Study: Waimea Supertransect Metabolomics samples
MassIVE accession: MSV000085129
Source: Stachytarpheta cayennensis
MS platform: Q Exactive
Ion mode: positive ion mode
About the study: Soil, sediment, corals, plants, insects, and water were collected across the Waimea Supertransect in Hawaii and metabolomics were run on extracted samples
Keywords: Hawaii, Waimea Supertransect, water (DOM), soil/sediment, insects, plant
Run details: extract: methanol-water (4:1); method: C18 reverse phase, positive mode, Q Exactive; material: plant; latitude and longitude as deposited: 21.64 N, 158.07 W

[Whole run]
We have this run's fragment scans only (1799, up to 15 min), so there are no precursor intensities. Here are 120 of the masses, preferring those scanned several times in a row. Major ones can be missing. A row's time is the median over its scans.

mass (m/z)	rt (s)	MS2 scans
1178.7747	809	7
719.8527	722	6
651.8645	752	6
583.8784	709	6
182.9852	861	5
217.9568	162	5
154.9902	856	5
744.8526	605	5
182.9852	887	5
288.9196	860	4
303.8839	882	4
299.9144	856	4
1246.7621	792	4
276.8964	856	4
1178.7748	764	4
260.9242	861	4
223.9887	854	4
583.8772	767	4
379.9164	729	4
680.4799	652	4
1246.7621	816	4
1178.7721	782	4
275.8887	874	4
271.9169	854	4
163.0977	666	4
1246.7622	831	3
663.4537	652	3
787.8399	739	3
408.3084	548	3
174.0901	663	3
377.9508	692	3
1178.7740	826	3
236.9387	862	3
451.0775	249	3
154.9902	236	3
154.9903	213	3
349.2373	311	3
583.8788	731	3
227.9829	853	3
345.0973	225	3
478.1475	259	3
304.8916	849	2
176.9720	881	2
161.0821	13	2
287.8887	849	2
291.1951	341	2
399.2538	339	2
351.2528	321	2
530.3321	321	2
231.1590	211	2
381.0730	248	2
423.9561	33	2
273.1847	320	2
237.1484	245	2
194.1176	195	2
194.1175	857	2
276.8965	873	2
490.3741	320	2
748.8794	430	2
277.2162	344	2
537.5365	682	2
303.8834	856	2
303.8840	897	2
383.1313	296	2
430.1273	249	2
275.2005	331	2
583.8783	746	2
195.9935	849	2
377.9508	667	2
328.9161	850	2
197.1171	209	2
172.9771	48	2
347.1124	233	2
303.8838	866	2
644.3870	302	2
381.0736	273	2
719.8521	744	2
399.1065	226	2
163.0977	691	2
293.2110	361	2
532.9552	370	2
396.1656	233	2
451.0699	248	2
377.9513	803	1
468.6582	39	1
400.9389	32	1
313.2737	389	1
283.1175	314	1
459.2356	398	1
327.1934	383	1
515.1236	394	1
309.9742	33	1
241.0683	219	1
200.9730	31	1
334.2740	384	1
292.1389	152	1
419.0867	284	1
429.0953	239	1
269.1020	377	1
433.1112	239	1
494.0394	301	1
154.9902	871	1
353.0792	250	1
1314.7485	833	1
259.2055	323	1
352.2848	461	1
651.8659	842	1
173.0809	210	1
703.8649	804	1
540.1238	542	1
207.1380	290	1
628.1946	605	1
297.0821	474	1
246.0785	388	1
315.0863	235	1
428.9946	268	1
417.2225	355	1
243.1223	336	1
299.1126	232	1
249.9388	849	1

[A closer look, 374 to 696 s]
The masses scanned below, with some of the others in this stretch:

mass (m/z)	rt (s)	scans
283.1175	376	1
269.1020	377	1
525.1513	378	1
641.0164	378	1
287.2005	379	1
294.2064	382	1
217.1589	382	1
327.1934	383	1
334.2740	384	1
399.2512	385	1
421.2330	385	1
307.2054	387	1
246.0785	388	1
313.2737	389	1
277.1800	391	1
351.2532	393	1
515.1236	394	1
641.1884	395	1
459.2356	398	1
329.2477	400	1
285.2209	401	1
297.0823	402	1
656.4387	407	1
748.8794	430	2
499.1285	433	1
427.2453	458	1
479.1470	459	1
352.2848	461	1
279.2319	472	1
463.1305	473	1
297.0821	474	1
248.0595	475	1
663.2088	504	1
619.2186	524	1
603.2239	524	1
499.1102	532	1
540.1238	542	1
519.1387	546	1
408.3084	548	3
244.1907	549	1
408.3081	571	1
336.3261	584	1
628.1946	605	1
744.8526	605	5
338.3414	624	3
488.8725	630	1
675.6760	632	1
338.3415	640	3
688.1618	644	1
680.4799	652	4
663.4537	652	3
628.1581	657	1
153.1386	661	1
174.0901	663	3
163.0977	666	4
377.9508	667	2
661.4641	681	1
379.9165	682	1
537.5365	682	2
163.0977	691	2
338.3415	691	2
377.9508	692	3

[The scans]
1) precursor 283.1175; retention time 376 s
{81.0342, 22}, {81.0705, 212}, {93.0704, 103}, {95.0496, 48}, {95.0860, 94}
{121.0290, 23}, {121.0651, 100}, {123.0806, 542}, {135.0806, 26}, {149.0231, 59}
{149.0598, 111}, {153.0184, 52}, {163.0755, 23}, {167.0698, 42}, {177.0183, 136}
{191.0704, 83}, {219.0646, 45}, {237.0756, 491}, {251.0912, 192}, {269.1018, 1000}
Likely formula C14H18O6 ([M+H]+, ion C14H19O6+). Estimated probability 0.92.
Peak formulas, by exact mass:
- 81.0705 C6H9+
- 93.0704 C7H9+
- 95.0496 C6H7O+
- 95.0860 C7H11+
- 121.0651 C8H9O+
- 123.0806 C8H11O+
- 149.0231 C8H5O3+
- 149.0598 C9H9O2+
- 153.0184 C7H5O4+
- 167.0698 C9H11O3+
- 191.0704 C11H11O3+ (loss of C3H8O3)
- 237.0756 C12H13O5+ (loss of C2H6O)
- 251.0912 C13H15O5+ (loss of CH4O)
- 269.1018 C13H17O6+ (loss of CH2)

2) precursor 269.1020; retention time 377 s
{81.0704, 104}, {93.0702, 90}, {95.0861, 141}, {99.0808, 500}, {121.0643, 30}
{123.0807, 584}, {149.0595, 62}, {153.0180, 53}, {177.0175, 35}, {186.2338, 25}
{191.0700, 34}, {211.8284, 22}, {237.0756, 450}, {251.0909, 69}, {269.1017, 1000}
Composition C13H17O6+; not identified further. Estimated probability 0.99.
Peak formulas, by exact mass:
- 81.0704 C6H9+
- 93.0702 C7H9+
- 95.0861 C7H11+
- 99.0808 C6H11O+
- 121.0643 C8H9O+
- 123.0807 C8H11O+
- 149.0595 C9H9O2+
- 153.0180 C7H5O4+
- 191.0700 C11H11O3+ (loss of C2H6O3)
- 237.0756 C12H13O5+ (loss of CH4O)
- 251.0909 C13H15O5+ (loss of H2O)
- 269.1017 C13H17O6+ precursor

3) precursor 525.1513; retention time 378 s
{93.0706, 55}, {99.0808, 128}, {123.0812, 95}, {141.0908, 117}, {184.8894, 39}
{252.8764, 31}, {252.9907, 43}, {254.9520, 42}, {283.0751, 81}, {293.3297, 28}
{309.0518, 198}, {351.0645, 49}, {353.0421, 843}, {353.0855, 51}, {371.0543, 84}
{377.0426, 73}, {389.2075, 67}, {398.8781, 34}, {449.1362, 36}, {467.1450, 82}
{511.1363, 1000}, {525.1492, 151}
Not annotated.

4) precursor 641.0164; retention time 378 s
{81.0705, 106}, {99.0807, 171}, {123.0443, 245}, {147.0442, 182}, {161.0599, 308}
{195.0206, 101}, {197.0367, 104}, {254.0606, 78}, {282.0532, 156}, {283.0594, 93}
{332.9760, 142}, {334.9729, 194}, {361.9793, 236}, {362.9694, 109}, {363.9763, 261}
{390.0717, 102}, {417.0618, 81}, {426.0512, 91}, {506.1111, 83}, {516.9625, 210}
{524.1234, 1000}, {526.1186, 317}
No annotation.

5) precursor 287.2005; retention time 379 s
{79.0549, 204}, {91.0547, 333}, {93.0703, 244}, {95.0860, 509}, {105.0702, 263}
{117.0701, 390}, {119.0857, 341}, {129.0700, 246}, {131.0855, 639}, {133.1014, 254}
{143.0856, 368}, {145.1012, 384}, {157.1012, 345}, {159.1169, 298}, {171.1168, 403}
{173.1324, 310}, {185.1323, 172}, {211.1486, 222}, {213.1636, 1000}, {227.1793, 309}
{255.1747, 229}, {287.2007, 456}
Composition C19H27O2+; not identified further. Estimated probability 1.00.
Peak formulas, by exact mass:
- 79.0549 C6H7+
- 91.0547 C7H7+
- 93.0703 C7H9+
- 95.0860 C7H11+
- 105.0702 C8H9+
- 117.0701 C9H9+
- 119.0857 C9H11+
- 129.0700 C10H9+
- 131.0855 C10H11+
- 133.1014 C10H13+
- 143.0856 C11H11+
- 145.1012 C11H13+
- 157.1012 C12H13+
- 159.1169 C12H15+
- 171.1168 C13H15+
- 173.1324 C13H17+
- 185.1323 C14H17+
- 211.1486 C16H19+ (loss of C3H8O2)
- 213.1636 C16H21+ (loss of C3H6O2)
- 227.1793 C17H23+ (loss of C2H4O2)
- 255.1747 C18H23O+ (loss of CH4O)
- 287.2007 C19H27O2+ precursor

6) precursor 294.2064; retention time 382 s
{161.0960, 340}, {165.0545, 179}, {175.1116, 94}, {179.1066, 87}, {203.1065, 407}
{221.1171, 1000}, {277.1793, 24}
Composition C17H28NO3+; not identified further. Estimated probability 1.00.
Peak formulas, by exact mass:
- 161.0960 C11H13O+
- 165.0545 C9H9O3+
- 175.1116 C12H15O+
- 179.1066 C11H15O2+
- 221.1171 C13H17O3+ (loss of C4H11N)

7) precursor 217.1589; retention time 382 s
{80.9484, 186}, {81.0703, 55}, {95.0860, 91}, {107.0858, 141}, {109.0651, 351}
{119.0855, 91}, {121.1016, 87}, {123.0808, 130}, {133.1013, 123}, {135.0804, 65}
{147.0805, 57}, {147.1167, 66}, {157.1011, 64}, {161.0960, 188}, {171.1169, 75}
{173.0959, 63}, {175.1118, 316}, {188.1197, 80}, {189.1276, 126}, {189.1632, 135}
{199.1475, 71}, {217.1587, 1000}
Composition C15H21O+; not identified further. Estimated probability 1.00.
Peak formulas, by exact mass:
- 81.0703 C6H9+
- 95.0860 C7H11+
- 107.0858 C8H11+
- 109.0651 C7H9O+
- 119.0855 C9H11+ (loss of C6H10O)
- 121.1016 C9H13+ (loss of C6H8O)
- 123.0808 C8H11O+ (loss of C7H10)
- 133.1013 C10H13+ (loss of C5H8O)
- 135.0804 C9H11O+ (loss of C6H10)
- 147.0805 C10H11O+ (loss of C5H10)
- 147.1167 C11H15+ (loss of C4H6O)
- 157.1011 C12H13+ (loss of C3H8O)
- 161.0960 C11H13O+ (loss of C4H8)
- 171.1169 C13H15+ (loss of C2H6O)
- 173.0959 C12H13O+ (loss of C3H8)
- 175.1118 C12H15O+ (loss of C3H6)
- 188.1197 C13H16O+•
- 189.1276 C13H17O+ (loss of C2H4)
- 189.1632 C14H21+ (loss of CO)
- 217.1587 C15H21O+ precursor

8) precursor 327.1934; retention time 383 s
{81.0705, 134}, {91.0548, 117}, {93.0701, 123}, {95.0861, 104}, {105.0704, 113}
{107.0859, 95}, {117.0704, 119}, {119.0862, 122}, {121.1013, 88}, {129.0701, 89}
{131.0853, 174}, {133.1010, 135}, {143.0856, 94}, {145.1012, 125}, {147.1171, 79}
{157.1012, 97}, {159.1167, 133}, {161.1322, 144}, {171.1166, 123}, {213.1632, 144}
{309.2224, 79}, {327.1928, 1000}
Ion formula probably C19H28NaO3+. Estimated probability 0.84.
Peak formulas, by exact mass:
- 81.0705 C6H9+
- 91.0548 C7H7+
- 93.0701 C7H9+
- 95.0861 C7H11+
- 105.0704 C8H9+
- 107.0859 C8H11+
- 117.0704 C9H9+
- 119.0862 C9H11+
- 121.1013 C9H13+
- 129.0701 C10H9+
- 131.0853 C10H11+
- 133.1010 C10H13+
- 143.0856 C11H11+
- 145.1012 C11H13+
- 147.1171 C11H15+
- 157.1012 C12H13+
- 159.1167 C12H15+
- 161.1322 C12H17+
- 171.1166 C13H15+
- 327.1928 C19H28NaO3+ precursor
Structure candidates for C19H28O3 [M+Na]+, most likely first:
- 0.07 11beta,17beta-dihydroxyandrost-4-ene-3-one, CC12CCC(=O)C=C1CCC1C2C(O)CC2(C)C(O)CCC12
- 0.04 15-Hydroxytestosterone, CC12CCC(=O)C=C1CCC1C2CCC2(C)C(O)CC(O)C12
- 0.89 not listed

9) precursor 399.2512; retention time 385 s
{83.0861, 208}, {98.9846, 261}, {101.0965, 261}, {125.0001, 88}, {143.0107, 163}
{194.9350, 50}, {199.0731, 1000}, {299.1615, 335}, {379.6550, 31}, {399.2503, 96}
C18H39O7P, seen as [M+H]+. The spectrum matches Tri(butoxyethyl)phosphate, CCCCOCCOP(=O)(OCCOCCCC)OCCOCCCC (MSI level 2).
Peak formulas, by exact mass:
- 83.0861 C6H11+
- 98.9846 H4O4P+
- 101.0965 C6H13O+
- 125.0001 C2H6O4P+
- 143.0107 C2H8O5P+
- 199.0731 C6H16O5P+
- 299.1615 C12H28O6P+
- 399.2503 C18H40O7P+ precursor

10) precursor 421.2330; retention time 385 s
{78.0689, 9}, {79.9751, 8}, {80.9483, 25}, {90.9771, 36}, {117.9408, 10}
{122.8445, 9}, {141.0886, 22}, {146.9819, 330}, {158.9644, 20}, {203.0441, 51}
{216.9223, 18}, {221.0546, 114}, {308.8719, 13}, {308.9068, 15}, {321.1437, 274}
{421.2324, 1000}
Comes out with scan 9, and the two masses fit one molecule, C18H39O7P, as [M+H]+ there and [M+Na]+ here. So this ion is probably C18H39NaO7P+.
Peak formulas, by exact mass:
- 141.0886 C6H14NaO2+
- 146.9819 C2H5NaO4P+
- 203.0441 C6H13NaO4P+
- 221.0546 C6H15NaO5P+
- 321.1437 C12H27NaO6P+
- 421.2324 C18H39NaO7P+ precursor
Structure candidates for C18H39O7P [M+Na]+, most likely first:
- 0.17 Tri(butoxyethyl)phosphate, CCCCOCCOP(=O)(OCCOCCCC)OCCOCCCC
- 0.83 not listed

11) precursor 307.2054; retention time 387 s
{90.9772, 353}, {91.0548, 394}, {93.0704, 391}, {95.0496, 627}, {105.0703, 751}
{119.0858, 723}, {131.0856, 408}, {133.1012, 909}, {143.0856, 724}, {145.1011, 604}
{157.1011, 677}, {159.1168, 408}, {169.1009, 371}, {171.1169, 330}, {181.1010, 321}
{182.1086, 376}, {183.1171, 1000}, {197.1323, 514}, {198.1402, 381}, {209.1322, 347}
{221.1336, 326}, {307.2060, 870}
Ion formula probably C22H27O+. Estimated probability 0.81.
Peak formulas, by exact mass:
- 91.0548 C7H7+
- 93.0704 C7H9+
- 95.0496 C6H7O+
- 105.0703 C8H9+
- 119.0858 C9H11+
- 131.0856 C10H11+
- 133.1012 C10H13+
- 143.0856 C11H11+
- 145.1011 C11H13+
- 157.1011 C12H13+
- 159.1168 C12H15+
- 169.1009 C13H13+
- 171.1169 C13H15+
- 181.1010 C14H13+
- 182.1086 C14H14+•
- 183.1171 C14H15+
- 197.1323 C15H17+
- 198.1402 C15H18+•
- 209.1322 C16H17+ (loss of C6H10O)
- 221.1336 C17H17+ (loss of C5H10O)
- 307.2060 C22H27O+ precursor

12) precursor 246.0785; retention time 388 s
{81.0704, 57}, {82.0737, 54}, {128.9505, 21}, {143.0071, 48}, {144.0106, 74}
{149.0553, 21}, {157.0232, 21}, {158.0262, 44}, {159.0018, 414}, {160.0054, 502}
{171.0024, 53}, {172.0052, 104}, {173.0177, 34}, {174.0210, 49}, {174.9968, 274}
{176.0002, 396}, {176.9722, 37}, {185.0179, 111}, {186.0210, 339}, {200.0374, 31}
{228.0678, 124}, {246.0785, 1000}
Losses from the precursor: H2O to 228.0678.

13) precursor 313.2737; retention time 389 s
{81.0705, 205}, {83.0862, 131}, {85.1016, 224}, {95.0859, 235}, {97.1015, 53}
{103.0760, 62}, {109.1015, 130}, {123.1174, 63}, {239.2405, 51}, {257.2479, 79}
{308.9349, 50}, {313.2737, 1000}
Composition C19H37O3+; not identified further. Estimated probability 1.00. Class: Glycerolipids.
Peak formulas, by exact mass:
- 81.0705 C6H9+
- 83.0862 C6H11+
- 85.1016 C6H13+
- 95.0859 C7H11+
- 97.1015 C7H13+
- 103.0760 C5H11O2+
- 109.1015 C8H13+
- 123.1174 C9H15+
- 257.2479 C16H33O2+ (loss of C3H4O)
- 313.2737 C19H37O3+ precursor

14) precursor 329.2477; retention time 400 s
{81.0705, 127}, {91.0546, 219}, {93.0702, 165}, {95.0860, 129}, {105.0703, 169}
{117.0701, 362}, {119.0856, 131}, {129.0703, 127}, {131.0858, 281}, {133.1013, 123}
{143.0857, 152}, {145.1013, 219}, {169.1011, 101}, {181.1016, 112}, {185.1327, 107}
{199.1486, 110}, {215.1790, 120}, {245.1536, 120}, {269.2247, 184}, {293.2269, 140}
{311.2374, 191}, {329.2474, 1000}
Probably FA 22:5;O, C22H34O3, as [M+H-H2O]+. Estimated probability 0.79.
Peak formulas, by exact mass:
- 81.0705 C6H9+
- 91.0546 C7H7+
- 93.0702 C7H9+
- 95.0860 C7H11+
- 105.0703 C8H9+
- 117.0701 C9H9+
- 119.0856 C9H11+
- 129.0703 C10H9+
- 131.0858 C10H11+
- 133.1013 C10H13+
- 143.0857 C11H11+
- 145.1013 C11H13+
- 169.1011 C13H13+
- 185.1327 C14H17+
- 199.1486 C15H19+
- 215.1790 C16H23+
- 245.1536 C16H21O2+ (loss of C6H12)
- 293.2269 C22H29+ (loss of 2 H2O)
- 311.2374 C22H31O+ (loss of H2O)
- 329.2474 C22H33O2+ precursor

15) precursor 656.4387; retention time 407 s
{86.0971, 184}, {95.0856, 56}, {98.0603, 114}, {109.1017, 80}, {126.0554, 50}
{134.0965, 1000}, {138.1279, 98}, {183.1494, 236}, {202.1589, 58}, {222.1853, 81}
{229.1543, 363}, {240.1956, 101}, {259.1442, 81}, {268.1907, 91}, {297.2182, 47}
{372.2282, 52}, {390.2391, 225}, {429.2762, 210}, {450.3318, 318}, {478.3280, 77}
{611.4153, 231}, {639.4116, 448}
Ion formula probably C36H58N5O6+. Estimated probability 0.53.
Peak formulas, by exact mass:
- 86.0971 C5H12N+
- 95.0856 C7H11+
- 98.0603 C5H8NO+
- 109.1017 C8H13+
- 126.0554 C6H8NO2+
- 134.0965 C9H12N+
- 138.1279 C9H16N+
- 183.1494 C10H19N2O+
- 202.1589 C14H20N+
- 222.1853 C14H24NO+
- 229.1543 C11H21N2O3+
- 240.1956 C14H26NO2+
- 259.1442 C15H19N2O2+
- 268.1907 C15H26NO3+
- 297.2182 C16H29N2O3+
- 372.2282 C21H30N3O3+
- 390.2391 C21H32N3O4+
- 429.2762 C25H37N2O4+
- 478.3280 C26H44N3O5+
- 639.4116 C36H55N4O6+ (loss of NH3)

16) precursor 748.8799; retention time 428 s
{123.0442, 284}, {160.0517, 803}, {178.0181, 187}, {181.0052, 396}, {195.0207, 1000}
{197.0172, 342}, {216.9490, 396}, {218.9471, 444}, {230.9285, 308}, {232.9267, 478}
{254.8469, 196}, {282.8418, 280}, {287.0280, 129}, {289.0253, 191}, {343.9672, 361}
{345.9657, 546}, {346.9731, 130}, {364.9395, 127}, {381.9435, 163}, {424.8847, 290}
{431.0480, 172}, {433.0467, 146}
Not annotated.

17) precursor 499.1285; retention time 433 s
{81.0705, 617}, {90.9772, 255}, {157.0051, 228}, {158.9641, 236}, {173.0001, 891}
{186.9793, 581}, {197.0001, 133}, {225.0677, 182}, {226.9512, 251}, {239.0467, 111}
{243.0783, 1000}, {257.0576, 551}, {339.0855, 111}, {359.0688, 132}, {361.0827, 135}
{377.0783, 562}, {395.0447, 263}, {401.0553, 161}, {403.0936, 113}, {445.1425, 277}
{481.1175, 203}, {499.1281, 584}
Tentative formulas, best first: C24H29KO7P+ 0.24.

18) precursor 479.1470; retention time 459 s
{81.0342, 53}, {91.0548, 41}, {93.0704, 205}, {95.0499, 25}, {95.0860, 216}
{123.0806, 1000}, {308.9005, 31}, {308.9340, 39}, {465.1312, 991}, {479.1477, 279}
Tentative formulas, best first: C23H28O9P+ 0.19.

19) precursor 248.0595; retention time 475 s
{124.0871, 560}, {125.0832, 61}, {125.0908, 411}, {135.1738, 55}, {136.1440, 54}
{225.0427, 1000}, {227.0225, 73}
Reads as siloxane background ion. Estimated probability 0.95.

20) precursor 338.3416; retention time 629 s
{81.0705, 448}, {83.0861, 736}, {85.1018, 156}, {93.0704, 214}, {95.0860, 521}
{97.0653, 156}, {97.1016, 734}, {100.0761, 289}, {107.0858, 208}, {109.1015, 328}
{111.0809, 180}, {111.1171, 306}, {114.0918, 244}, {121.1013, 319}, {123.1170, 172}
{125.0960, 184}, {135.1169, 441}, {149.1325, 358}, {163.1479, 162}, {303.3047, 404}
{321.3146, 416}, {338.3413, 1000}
Composition C22H44NO+; not identified further. Estimated probability 1.00. Class: Fatty Acyls. Possibly formed in the source.
Peak formulas, by exact mass:
- 81.0705 C6H9+
- 83.0861 C6H11+
- 85.1018 C6H13+
- 93.0704 C7H9+
- 95.0860 C7H11+
- 97.0653 C6H9O+
- 97.1016 C7H13+
- 100.0761 C5H10NO+
- 107.0858 C8H11+
- 109.1015 C8H13+
- 111.0809 C7H11O+
- 111.1171 C8H15+
- 114.0918 C6H12NO+
- 121.1013 C9H13+
- 123.1170 C9H15+
- 125.0960 C8H13O+
- 135.1169 C10H15+
- 149.1325 C11H17+
- 163.1479 C12H19+
- 303.3047 C22H39+ (loss of H2O + NH3)
- 338.3413 C22H44NO+ precursor

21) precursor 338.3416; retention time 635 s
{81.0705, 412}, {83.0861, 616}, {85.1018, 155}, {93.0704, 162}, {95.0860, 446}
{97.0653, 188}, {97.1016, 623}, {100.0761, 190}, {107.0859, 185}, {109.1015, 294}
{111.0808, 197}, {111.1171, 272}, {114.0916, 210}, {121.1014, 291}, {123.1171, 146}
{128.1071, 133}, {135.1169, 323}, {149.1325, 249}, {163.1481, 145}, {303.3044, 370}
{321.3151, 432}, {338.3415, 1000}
Composition C22H44NO+; not identified further. Possibly formed in the source. Estimated probability 1.00.
Peak formulas, by exact mass:
- 81.0705 C6H9+
- 83.0861 C6H11+
- 85.1018 C6H13+
- 93.0704 C7H9+
- 95.0860 C7H11+
- 97.0653 C6H9O+
- 97.1016 C7H13+
- 100.0761 C5H10NO+
- 107.0859 C8H11+
- 109.1015 C8H13+
- 111.0808 C7H11O+
- 111.1171 C8H15+
- 114.0916 C6H12NO+
- 121.1014 C9H13+
- 123.1171 C9H15+
- 128.1071 C7H14NO+
- 135.1169 C10H15+
- 149.1325 C11H17+
- 163.1481 C12H19+
- 303.3044 C22H39+ (loss of H2O + NH3)
- 321.3151 C22H41O+ (loss of NH3)
- 338.3415 C22H44NO+ precursor

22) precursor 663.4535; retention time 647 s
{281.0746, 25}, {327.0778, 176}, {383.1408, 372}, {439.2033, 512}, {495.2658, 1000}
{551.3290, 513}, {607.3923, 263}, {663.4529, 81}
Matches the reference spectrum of Tris(2,4-di-tert-butylphenyl)phosphate. Formula C42H63O4P, ion [M+H]+, structure CC(C)(C)c1ccc(OP(=O)(Oc2ccc(C(C)(C)C)cc2C(C)(C)C)Oc2ccc(C(C)(C)C)cc2C(C)(C)C)c(C(C)(C)C)c1. Isomers are not excluded.
Peak formulas, by exact mass:
- 383.1408 C22H24O4P+
- 439.2033 C26H32O4P+
- 495.2658 C30H40O4P+
- 551.3290 C34H48O4P+
- 607.3923 C38H56O4P+ (loss of C4H8)
- 663.4529 C42H64O4P+ precursor

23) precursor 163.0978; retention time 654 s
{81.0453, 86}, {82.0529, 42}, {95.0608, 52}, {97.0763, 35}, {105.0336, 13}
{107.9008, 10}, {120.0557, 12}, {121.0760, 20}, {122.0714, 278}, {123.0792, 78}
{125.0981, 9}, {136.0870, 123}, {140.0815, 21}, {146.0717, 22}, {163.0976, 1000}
Composition C8H11N4+; not identified further. Estimated probability 1.00.
Peak formulas, by exact mass:
- 81.0453 C4H5N2+ (loss of C4H6N2)
- 95.0608 C5H7N2+ (loss of C3H4N2)
- 97.0763 C5H9N2+ (loss of C3H2N2)
- 120.0557 C6H6N3+ (loss of C2H5N)
- 121.0760 C7H9N2+ (loss of CH2N2)
- 122.0714 C6H8N3+ (loss of C2H3N)
- 123.0792 C6H9N3+•
- 136.0870 C7H10N3+ (loss of HCN)
- 146.0717 C8H8N3+ (loss of NH3)
- 163.0976 C8H11N4+ precursor

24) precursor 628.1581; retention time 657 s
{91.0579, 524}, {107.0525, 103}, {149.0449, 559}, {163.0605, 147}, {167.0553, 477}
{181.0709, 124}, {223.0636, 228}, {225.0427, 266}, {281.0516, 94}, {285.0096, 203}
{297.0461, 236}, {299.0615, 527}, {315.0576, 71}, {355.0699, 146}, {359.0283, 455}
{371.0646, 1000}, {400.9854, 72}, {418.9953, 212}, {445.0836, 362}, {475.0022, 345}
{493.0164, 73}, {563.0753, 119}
Reads as siloxane background ion. Estimated probability 0.95.

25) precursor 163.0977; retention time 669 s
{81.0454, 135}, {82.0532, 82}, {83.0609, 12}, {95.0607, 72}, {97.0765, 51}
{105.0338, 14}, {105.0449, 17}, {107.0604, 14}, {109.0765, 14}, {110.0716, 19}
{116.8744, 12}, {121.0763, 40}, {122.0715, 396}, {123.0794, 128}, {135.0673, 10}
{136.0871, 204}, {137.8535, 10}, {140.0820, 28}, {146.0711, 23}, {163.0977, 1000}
Composition C8H11N4+; not identified further. Estimated probability 1.00.
Peak formulas, by exact mass:
- 81.0454 C4H5N2+ (loss of C4H6N2)
- 95.0607 C5H7N2+ (loss of C3H4N2)
- 97.0765 C5H9N2+ (loss of C3H2N2)
- 105.0449 C6H5N2+ (loss of C2H6N2)
- 110.0716 C5H8N3+ (loss of C3H3N)
- 121.0763 C7H9N2+ (loss of CH2N2)
- 122.0715 C6H8N3+ (loss of C2H3N)
- 123.0794 C6H9N3+•
- 136.0871 C7H10N3+ (loss of HCN)
- 146.0711 C8H8N3+ (loss of NH3)
- 163.0977 C8H11N4+ precursor

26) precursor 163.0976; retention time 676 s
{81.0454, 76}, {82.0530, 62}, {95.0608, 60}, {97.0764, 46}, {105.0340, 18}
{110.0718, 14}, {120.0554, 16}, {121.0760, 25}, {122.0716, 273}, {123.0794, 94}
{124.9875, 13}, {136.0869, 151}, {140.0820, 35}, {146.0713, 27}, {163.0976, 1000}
Composition C8H11N4+; not identified further. Estimated probability 1.00.
Peak formulas, by exact mass:
- 81.0454 C4H5N2+ (loss of C4H6N2)
- 95.0608 C5H7N2+ (loss of C3H4N2)
- 97.0764 C5H9N2+ (loss of C3H2N2)
- 110.0718 C5H8N3+ (loss of C3H3N)
- 120.0554 C6H6N3+ (loss of C2H5N)
- 121.0760 C7H9N2+ (loss of CH2N2)
- 122.0716 C6H8N3+ (loss of C2H3N)
- 123.0794 C6H9N3+•
- 136.0869 C7H10N3+ (loss of HCN)
- 146.0713 C8H8N3+ (loss of NH3)
- 163.0976 C8H11N4+ precursor

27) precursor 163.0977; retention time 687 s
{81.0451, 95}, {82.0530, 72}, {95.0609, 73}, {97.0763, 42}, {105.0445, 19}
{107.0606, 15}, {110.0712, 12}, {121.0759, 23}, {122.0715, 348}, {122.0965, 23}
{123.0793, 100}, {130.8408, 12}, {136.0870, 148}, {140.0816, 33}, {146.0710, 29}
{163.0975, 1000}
Composition C8H11N4+; not identified further. Estimated probability 1.00.
Peak formulas, by exact mass:
- 81.0451 C4H5N2+ (loss of C4H6N2)
- 95.0609 C5H7N2+ (loss of C3H4N2)
- 97.0763 C5H9N2+ (loss of C3H2N2)
- 105.0445 C6H5N2+ (loss of C2H6N2)
- 107.0606 C6H7N2+ (loss of C2H4N2)
- 121.0759 C7H9N2+ (loss of CH2N2)
- 122.0715 C6H8N3+ (loss of C2H3N)
- 123.0793 C6H9N3+•
- 136.0870 C7H10N3+ (loss of HCN)
- 146.0710 C8H8N3+ (loss of NH3)
- 163.0975 C8H11N4+ precursor

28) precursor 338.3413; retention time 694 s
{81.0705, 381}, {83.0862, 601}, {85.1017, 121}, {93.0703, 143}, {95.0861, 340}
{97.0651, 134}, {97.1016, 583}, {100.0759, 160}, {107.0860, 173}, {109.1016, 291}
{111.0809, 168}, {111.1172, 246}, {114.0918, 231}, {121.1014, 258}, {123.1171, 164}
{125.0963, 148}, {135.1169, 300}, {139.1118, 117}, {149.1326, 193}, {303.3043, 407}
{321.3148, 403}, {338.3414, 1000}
Likely formula C22H43NO ([M+H]+, ion C22H44NO+). Estimated probability 0.96.
Peak formulas, by exact mass:
- 81.0705 C6H9+
- 83.0862 C6H11+
- 85.1017 C6H13+
- 93.0703 C7H9+
- 95.0861 C7H11+
- 97.0651 C6H9O+
- 97.1016 C7H13+
- 100.0759 C5H10NO+
- 107.0860 C8H11+
- 109.1016 C8H13+
- 111.0809 C7H11O+
- 111.1172 C8H15+
- 114.0918 C6H12NO+
- 121.1014 C9H13+
- 123.1171 C9H15+
- 125.0963 C8H13O+
- 135.1169 C10H15+
- 139.1118 C9H15O+
- 149.1326 C11H17+
- 303.3043 C22H39+ (loss of H2O + NH3)
- 321.3148 C22H41O+ (loss of NH3)
- 338.3414 C22H44NO+ precursor

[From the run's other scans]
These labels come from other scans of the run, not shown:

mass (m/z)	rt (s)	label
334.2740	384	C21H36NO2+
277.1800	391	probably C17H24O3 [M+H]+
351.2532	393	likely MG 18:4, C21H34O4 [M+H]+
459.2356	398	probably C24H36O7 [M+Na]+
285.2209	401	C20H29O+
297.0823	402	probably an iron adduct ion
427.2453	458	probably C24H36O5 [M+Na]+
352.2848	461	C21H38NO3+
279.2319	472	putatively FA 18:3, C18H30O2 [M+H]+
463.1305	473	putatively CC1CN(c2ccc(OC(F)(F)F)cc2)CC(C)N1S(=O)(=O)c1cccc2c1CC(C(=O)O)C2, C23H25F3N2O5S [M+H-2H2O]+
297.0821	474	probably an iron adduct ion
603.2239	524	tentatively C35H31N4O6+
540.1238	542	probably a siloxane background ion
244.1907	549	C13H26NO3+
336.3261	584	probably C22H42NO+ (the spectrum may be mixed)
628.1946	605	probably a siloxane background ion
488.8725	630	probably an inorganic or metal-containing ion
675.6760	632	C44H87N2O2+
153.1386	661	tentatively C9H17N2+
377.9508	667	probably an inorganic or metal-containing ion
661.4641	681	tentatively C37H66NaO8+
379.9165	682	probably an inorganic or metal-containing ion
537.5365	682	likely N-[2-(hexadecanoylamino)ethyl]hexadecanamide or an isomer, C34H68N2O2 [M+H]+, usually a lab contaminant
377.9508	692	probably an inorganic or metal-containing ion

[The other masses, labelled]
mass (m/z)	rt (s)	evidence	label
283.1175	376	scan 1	probably C14H18O6 [M+H]+
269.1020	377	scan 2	C13H17O6+
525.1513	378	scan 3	unlabelled
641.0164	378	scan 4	unlabelled
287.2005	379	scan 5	C19H27O2+
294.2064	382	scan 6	C17H28NO3+
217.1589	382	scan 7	C15H21O+
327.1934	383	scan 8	tentatively C19H28NaO3+
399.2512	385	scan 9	putatively Tri(butoxyethyl)phosphate, C18H39O7P [M+H]+, usually a lab contaminant
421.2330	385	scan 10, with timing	probably [M+Na]+ of the molecule that gives 399.2512 (putatively Tri(butoxyethyl)phosphate), usually a lab contaminant
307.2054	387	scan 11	tentatively C22H27O+
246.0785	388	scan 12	unlabelled
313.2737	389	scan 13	C19H37O3+
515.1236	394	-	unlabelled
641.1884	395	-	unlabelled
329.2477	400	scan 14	likely FA 22:5;O, C22H34O3 [M+H-H2O]+
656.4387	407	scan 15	tentatively C36H58N5O6+
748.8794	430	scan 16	unlabelled
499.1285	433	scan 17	unlabelled
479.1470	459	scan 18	unlabelled
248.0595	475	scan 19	probably a siloxane background ion
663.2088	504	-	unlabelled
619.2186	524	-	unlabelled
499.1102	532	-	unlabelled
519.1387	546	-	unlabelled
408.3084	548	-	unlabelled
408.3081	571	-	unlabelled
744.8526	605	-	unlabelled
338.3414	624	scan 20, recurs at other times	C22H44NO+ (perhaps background, or a peak's tail)
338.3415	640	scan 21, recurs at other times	C22H44NO+ (perhaps background, or a peak's tail)
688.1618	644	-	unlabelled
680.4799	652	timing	probably [M+NH4]+ of the molecule that gives 663.4537 (putatively Tris(2,4-di-tert-butylphenyl)phosphate), usually a lab contaminant
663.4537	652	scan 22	putatively Tris(2,4-di-tert-butylphenyl)phosphate, C42H63O4P [M+H]+, usually a lab contaminant
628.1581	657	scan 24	probably a siloxane background ion
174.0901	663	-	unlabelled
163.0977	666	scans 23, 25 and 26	C8H11N4+
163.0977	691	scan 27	C8H11N4+
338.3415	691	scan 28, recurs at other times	probably C22H43NO [M+H]+ (perhaps background, or a peak's tail)

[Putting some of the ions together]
- At 385 s, 2 masses probably come from one molecule, putatively Tri(butoxyethyl)phosphate (C18H39O7P), usually a lab contaminant: 399.2512 [M+H]+ and 421.2330 [M+Na]+.
- At 652 s, 2 masses probably come from one molecule, putatively Tris(2,4-di-tert-butylphenyl)phosphate (C42H63O4P), usually a lab contaminant: 663.4537 [M+H]+ and 680.4799 [M+NH4]+.